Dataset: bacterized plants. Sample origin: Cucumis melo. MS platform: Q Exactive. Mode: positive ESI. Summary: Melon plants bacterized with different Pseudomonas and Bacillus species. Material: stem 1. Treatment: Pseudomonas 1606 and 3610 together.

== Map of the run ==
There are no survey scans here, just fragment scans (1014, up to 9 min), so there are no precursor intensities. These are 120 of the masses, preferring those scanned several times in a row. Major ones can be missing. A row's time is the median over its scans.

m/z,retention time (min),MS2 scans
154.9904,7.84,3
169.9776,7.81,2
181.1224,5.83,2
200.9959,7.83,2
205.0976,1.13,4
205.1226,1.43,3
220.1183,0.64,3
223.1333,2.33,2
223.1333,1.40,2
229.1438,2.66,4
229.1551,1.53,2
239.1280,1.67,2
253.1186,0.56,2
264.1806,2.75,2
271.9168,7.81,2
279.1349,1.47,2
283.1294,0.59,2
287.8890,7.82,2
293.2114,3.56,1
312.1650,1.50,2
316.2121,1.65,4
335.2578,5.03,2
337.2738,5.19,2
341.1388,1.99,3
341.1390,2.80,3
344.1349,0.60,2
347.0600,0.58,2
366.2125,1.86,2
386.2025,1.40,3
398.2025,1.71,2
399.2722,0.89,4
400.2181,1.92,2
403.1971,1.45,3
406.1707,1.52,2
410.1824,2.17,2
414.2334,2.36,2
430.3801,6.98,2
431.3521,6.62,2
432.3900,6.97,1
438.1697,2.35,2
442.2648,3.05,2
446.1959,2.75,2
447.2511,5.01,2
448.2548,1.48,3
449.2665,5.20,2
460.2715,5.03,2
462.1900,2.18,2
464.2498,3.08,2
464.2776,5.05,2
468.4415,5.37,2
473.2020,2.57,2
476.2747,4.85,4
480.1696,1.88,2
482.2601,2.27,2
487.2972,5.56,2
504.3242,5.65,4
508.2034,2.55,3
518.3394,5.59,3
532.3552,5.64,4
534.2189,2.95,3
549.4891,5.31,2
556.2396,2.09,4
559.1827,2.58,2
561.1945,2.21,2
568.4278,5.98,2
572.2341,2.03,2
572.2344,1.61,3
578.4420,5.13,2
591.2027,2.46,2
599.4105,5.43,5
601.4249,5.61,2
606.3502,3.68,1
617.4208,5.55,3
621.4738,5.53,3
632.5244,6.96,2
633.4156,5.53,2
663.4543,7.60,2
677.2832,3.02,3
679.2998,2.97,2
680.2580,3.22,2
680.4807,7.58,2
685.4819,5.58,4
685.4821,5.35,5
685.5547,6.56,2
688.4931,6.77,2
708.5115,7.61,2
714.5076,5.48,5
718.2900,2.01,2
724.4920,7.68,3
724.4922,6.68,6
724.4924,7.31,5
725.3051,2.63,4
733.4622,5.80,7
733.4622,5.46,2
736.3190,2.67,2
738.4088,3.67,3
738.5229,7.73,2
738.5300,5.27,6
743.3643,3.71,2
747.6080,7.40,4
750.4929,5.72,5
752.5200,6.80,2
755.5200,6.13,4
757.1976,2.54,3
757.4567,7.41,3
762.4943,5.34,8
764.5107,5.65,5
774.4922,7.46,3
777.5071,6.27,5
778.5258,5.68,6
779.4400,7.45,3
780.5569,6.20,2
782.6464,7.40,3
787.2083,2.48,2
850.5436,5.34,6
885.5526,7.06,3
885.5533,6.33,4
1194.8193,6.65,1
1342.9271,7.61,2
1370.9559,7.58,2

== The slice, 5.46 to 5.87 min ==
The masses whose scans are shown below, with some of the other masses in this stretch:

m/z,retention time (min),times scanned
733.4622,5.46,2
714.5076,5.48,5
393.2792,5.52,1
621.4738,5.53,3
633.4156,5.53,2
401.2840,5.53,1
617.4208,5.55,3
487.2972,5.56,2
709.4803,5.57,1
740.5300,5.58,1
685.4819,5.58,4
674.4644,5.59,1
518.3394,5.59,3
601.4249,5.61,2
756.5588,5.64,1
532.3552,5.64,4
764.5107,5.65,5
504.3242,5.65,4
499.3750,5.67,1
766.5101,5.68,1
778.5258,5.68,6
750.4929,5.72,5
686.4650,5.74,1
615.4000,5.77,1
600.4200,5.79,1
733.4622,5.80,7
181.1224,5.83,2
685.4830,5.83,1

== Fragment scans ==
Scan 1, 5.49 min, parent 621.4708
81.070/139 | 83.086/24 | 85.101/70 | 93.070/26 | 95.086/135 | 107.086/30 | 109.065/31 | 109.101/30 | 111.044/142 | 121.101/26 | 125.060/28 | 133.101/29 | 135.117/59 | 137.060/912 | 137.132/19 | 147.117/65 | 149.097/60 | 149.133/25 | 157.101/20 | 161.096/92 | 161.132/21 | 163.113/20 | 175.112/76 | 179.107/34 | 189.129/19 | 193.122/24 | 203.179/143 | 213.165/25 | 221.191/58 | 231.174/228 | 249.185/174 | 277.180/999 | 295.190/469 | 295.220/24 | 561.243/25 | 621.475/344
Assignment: Tentative composition C37H65O7+. (p = 0.64).
Peaks:
  621.475 = C37H65O7+ (precursor)
  295.190 = C17H27O4+
  277.180 = C17H25O3+
  249.185 = C16H25O2+
  231.174 = C16H23O+
  221.191 = C15H25O+
  203.179 = C15H23+
  175.112 = C12H15O+
  161.096 = C11H13O+
  149.097 = C10H13O+
  147.117 = C11H15+
  137.060 = C8H9O2+
  135.117 = C10H15+
  111.044 = C6H7O2+
  95.086 = C7H11+
  85.101 = C6H13+
  81.070 = C6H9+

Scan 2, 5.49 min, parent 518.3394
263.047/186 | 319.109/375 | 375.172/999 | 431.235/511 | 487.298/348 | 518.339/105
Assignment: Mass differences fit CH5N to 487.298. Formula candidates: C30H49NO4P+, score 0.33. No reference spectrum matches.

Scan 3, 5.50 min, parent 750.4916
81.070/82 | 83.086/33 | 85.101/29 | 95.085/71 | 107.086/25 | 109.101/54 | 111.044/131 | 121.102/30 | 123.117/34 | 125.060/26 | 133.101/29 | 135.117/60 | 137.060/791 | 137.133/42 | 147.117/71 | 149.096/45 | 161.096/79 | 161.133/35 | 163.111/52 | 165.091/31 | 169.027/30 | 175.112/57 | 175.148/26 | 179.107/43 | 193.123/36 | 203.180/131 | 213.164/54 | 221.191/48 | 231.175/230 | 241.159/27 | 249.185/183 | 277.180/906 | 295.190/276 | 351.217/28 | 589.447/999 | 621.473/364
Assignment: Small ions: 147.117 C11H15+, 135.117 C10H15+, 111.044 C6H7O2+, 109.101 C8H13+, 95.085 C7H11+, 81.070 C6H9+. Formula candidates: C38H73NO11P+, score 0.39. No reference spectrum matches.

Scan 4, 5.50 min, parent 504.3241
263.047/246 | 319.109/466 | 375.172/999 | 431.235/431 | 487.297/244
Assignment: Tentatively CC(C)(C)c1cc2c(c(C(C)(C)C)c1)OP(=O)(O)Oc1c(cc(C(C)(C)C)cc1C(C)(C)C)C2 (C29H43O4P, [M+NH4]+). (p = 0.63).
Peaks:
  487.297 = C29H44O4P+ (NH3 lost)
  431.235 = C25H36O4P+ (C4H11N lost)
  375.172 = C21H28O4P+
  319.109 = C17H20O4P+
  263.047 = C13H12O4P+
Ranked candidates for C29H43O4P [M+NH4]+:
  CC(C)(C)c1cc2c(c(C(C)(C)C)c1)OP(=O)(O)Oc1c(cc(C(C)(C)C)cc1C(C)(C)C)C2 63%
  something else 37%

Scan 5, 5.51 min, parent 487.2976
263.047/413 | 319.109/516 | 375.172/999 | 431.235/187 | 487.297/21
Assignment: Tentatively CC(C)(C)c1cc2c(c(C(C)(C)C)c1)OP(=O)(O)Oc1c(cc(C(C)(C)C)cc1C(C)(C)C)C2 (C29H43O4P, [M+H]+). (p = 0.54). Class: Organic phosphoric acids and derivatives.
Peaks:
  487.297 = C29H44O4P+ (precursor)
  431.235 = C25H36O4P+ (C4H8 lost)
  375.172 = C21H28O4P+
  319.109 = C17H20O4P+
  263.047 = C13H12O4P+
Ranked candidates for C29H43O4P [M+H]+:
  CC(C)(C)c1cc2c(c(C(C)(C)C)c1)OP(=O)(O)Oc1c(cc(C(C)(C)C)cc1C(C)(C)C)C2 54%
  CC(C)(C)c1ccc2c(C(C)(C)C)c1Cc1c(C(C)(C)C)ccc(c1C(C)(C)C)OP(=O)(O)O2 4%
  COP1(=O)Oc2c(cc(C(C)(C)C)cc2C(C)(C)C)-c2cc(C(C)(C)C)cc(C(C)(C)C)c2O1 4%
  CC(C)(C)c1cc2c(c(C(C)(C)C)c1)Cc1c(cc(C(C)(C)C)cc1C(C)(C)C)OP(=O)(O)O2 4%
  something else 34%

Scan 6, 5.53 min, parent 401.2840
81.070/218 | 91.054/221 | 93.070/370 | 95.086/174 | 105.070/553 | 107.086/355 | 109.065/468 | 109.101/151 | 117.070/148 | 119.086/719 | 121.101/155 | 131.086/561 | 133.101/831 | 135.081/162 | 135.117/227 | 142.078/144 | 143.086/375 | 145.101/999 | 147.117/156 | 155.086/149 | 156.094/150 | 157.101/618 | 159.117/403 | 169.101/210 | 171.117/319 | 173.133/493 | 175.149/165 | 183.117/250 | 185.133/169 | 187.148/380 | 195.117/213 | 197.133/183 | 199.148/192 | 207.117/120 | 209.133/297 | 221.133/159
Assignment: Formula candidates: C29H37O+, score 0.89. Assuming C29H37O+: fragments: 221.133 C17H17+, 209.133 C16H17+, 207.117 C16H15+, 199.148 C15H19+, 197.133 C15H17+, 195.117 C15H15+, 187.148 C14H19+, 185.133 C14H17+, 183.117 C14H15+, 175.149 C13H19+, 173.133 C13H17+, 171.117 C13H15+, 169.101 C13H13+, 159.117 C12H15+, 157.101 C12H13+, 155.086 C12H11+, 147.117 C11H15+, 145.101 C11H13+, 143.086 C11H11+, 135.117 C10H15+, 135.081 C9H11O+, 133.101 C10H13+, 131.086 C10H11+, 121.101 C9H13+, 119.086 C9H11+, 117.070 C9H9+, 109.101 C8H13+, 109.065 C7H9O+, 107.086 C8H11+, 105.070 C8H9+, 95.086 C7H11+, 93.070 C7H9+, 91.054 C7H7+, 81.070 C6H9+. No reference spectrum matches.

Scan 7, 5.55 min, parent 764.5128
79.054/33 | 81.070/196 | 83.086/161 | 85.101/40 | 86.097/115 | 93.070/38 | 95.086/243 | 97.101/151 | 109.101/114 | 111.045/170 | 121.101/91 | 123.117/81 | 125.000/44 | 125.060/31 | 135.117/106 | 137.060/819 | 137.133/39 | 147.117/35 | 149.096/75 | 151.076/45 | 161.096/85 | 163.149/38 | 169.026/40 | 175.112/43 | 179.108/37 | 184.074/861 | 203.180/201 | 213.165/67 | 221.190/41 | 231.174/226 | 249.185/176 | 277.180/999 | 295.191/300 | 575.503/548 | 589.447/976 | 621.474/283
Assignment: Small ions: 149.096 C10H13O+, 135.117 C10H15+, 123.117 C9H15+, 121.101 C9H13+, 111.045 C6H7O2+, 109.101 C8H13+, 97.101 C7H13+, 95.086 C7H11+, 86.097 C5H12N+, 83.086 C6H11+, 81.070 C6H9+. No formula scored well. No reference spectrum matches.

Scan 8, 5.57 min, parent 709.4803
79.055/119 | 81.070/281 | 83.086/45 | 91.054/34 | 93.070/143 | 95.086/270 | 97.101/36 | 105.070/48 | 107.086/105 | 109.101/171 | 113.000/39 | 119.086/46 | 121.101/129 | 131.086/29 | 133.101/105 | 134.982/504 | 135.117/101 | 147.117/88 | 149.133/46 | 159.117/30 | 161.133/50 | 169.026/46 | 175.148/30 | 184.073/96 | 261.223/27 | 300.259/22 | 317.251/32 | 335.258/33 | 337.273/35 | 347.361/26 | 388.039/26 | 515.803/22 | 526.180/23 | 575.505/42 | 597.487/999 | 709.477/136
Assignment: Ion C38H71NaO8P+, likely [M+Na]+ of C38H71O8P; structure open. (p = 0.93). Class: Glycerophospholipids.
Peaks:
  709.477 = C38H71NaO8P+ (precursor)
  575.505 = C37H67O4+
  161.133 = C12H17+
  149.133 = C11H17+
  147.117 = C11H15+
  135.117 = C10H15+
  134.982 = CH5NaO4P+
  133.101 = C10H13+
  121.101 = C9H13+
  119.086 = C9H11+
  109.101 = C8H13+
  107.086 = C8H11+
  105.070 = C8H9+
  95.086 = C7H11+
  93.070 = C7H9+
  83.086 = C6H11+
  81.070 = C6H9+
  79.055 = C6H7+

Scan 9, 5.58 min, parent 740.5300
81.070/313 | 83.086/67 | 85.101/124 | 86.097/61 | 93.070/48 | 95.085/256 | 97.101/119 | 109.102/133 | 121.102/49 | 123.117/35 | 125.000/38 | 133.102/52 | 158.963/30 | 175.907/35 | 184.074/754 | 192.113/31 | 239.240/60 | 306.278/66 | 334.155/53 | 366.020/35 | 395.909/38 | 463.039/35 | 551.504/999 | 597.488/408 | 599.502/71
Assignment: Small ions: 133.102 C10H13+, 109.102 C8H13+, 97.101 C7H13+, 95.085 C7H11+, 86.097 C5H12N+, 85.101 C6H13+, 83.086 C6H11+, 81.070 C6H9+. No formula scored well. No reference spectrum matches.

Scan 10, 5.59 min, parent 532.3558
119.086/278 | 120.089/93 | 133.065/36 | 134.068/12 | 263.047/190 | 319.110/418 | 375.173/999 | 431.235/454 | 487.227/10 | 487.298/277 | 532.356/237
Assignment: Mass differences fit C2H7N to 487.298. Small ions: 119.086 C9H11+. No formula scored well. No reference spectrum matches.

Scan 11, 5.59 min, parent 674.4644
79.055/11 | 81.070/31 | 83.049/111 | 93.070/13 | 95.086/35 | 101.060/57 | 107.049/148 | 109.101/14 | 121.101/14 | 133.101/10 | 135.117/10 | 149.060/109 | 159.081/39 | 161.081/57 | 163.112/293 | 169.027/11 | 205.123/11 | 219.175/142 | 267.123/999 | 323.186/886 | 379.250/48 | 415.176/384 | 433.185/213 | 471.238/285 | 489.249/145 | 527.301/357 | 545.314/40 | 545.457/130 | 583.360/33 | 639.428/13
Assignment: [M+NH4]+ of C39H60O8, probably CC(C)(C)c1cc(CCC(=O)OCC(CO)(CO)COC(=O)CCc2cc(C(C)(C)C)c(O)c(C(C)(C)C)c2)cc(C(C)(C)C)c1O. (p = 0.77). Class: Benzene and substituted derivatives.
Peaks:
  545.457 = C35H61O4+
  489.249 = C27H37O8+
  433.185 = C23H29O8+
  379.250 = C22H35O5+
  323.186 = C18H27O5+
  267.123 = C14H19O5+
  219.175 = C15H23O+ from *Cc1cc(C(C)(C)C)c(O)c(C(C)(C)C)c1
  163.112 = C11H15O+
  161.081 = C7H13O4+
  149.060 = C9H9O2+
  107.049 = C7H7O+ hydroxybenzyl
  101.060 = C5H9O2+
  83.049 = C5H7O+
Ranked candidates for C39H60O8 [M+NH4]+:
  CC(C)(C)c1cc(CCC(=O)OCC(CO)(CO)COC(=O)CCc2cc(C(C)(C)C)c(O)c(C(C)(C)C)c2)cc(C(C)(C)C)c1O 77%
  something else 23%

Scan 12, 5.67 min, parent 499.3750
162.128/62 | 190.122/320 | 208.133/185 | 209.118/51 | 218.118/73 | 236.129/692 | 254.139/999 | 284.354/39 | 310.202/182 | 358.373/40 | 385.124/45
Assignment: Tentative composition C27H51N2O6+. (p = 0.61).
Peaks:
  310.202 = C17H28NO4+
  254.139 = C13H20NO4+
  236.129 = C13H18NO3+
  218.118 = C13H16NO2+
  209.118 = C12H17O3+
  208.133 = C12H18NO2+
  190.122 = C12H16NO+
  162.128 = C11H16N+

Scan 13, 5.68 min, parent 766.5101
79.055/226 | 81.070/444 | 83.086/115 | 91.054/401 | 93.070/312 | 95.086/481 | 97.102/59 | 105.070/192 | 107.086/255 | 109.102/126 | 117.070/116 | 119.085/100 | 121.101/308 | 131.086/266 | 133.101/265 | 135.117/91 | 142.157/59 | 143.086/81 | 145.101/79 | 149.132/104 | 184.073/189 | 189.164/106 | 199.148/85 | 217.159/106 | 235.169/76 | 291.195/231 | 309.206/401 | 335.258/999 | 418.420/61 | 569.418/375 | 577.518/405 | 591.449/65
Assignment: Small ions: 149.132 C11H17+, 145.101 C11H13+, 143.086 C11H11+, 135.117 C10H15+, 133.101 C10H13+, 131.086 C10H11+, 121.101 C9H13+, 119.085 C9H11+, 117.070 C9H9+, 109.102 C8H13+, 107.086 C8H11+, 105.070 C8H9+, 97.102 C7H13+, 95.086 C7H11+, 93.070 C7H9+, 91.054 C7H7+, 83.086 C6H11+, 81.070 C6H9+, 79.055 C6H7+. No formula scored well. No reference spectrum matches.

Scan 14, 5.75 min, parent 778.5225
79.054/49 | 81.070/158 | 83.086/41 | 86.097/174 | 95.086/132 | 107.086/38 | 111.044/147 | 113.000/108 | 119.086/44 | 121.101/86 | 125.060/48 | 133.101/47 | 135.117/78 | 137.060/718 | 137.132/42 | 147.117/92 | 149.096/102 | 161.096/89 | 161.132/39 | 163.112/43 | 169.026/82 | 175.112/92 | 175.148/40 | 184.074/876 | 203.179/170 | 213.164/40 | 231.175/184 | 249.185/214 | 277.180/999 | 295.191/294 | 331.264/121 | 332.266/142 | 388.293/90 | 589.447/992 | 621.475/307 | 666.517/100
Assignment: Small ions: 149.096 C10H13O+, 147.117 C11H15+, 137.060 C8H9O2+, 135.117 C10H15+, 121.101 C9H13+, 111.044 C6H7O2+, 95.086 C7H11+, 86.097 C5H12N+, 81.070 C6H9+. No formula scored well. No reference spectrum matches.

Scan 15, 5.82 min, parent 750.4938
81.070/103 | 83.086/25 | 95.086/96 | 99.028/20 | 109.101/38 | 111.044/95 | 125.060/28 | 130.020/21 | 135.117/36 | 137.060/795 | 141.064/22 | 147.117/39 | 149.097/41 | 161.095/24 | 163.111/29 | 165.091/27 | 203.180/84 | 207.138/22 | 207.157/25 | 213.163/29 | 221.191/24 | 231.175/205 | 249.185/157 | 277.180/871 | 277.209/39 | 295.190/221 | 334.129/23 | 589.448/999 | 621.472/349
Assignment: Small ions: 111.044 C6H7O2+, 95.086 C7H11+, 81.070 C6H9+. Formula candidates: C45H68NO8+, score 0.30. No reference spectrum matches.

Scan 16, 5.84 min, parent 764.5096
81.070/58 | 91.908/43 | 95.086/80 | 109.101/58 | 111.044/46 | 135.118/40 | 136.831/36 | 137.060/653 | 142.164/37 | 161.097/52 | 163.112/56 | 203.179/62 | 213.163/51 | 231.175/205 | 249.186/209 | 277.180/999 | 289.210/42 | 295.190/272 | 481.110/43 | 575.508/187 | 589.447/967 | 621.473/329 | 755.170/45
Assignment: Small ions: 163.112 C11H15O+, 137.060 C8H9O2+, 109.101 C8H13+, 95.086 C7H11+, 81.070 C6H9+. No formula scored well. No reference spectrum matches.

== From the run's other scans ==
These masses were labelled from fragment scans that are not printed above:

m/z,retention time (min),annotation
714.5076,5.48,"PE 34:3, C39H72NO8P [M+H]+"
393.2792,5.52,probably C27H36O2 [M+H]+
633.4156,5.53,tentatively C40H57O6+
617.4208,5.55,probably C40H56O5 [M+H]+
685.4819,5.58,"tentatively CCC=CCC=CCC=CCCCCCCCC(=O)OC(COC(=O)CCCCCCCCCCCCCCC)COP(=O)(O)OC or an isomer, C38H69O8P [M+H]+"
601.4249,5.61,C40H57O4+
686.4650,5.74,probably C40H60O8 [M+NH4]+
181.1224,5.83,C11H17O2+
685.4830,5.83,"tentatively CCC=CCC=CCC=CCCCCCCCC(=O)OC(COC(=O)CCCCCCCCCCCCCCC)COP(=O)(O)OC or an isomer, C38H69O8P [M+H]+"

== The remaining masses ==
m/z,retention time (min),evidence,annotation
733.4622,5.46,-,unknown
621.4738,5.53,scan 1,tentatively C37H65O7+
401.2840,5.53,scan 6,unknown
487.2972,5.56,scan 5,"tentatively CC(C)(C)c1cc2c(c(C(C)(C)C)c1)OP(=O)(O)Oc1c(cc(C(C)(C)C)cc1C(C)(C)C)C2, C29H43O4P [M+H]+, usually a lab contaminant"
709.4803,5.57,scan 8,probably C38H71O8P [M+Na]+
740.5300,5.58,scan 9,unknown
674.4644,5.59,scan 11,"likely CC(C)(C)c1cc(CCC(=O)OCC(CO)(CO)COC(=O)CCc2cc(C(C)(C)C)c(O)c(C(C)(C)C)c2)cc(C(C)(C)C)c1O, C39H60O8 [M+NH4]+, usually a lab contaminant"
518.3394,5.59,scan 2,unknown
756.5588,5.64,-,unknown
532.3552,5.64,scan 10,unknown
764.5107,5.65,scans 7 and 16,unknown
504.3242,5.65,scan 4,"tentatively CC(C)(C)c1cc2c(c(C(C)(C)C)c1)OP(=O)(O)Oc1c(cc(C(C)(C)C)cc1C(C)(C)C)C2, C29H43O4P [M+NH4]+, usually a lab contaminant"
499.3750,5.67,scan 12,tentatively C27H51N2O6+
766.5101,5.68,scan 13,unknown
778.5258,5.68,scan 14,unknown
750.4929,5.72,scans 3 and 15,unknown
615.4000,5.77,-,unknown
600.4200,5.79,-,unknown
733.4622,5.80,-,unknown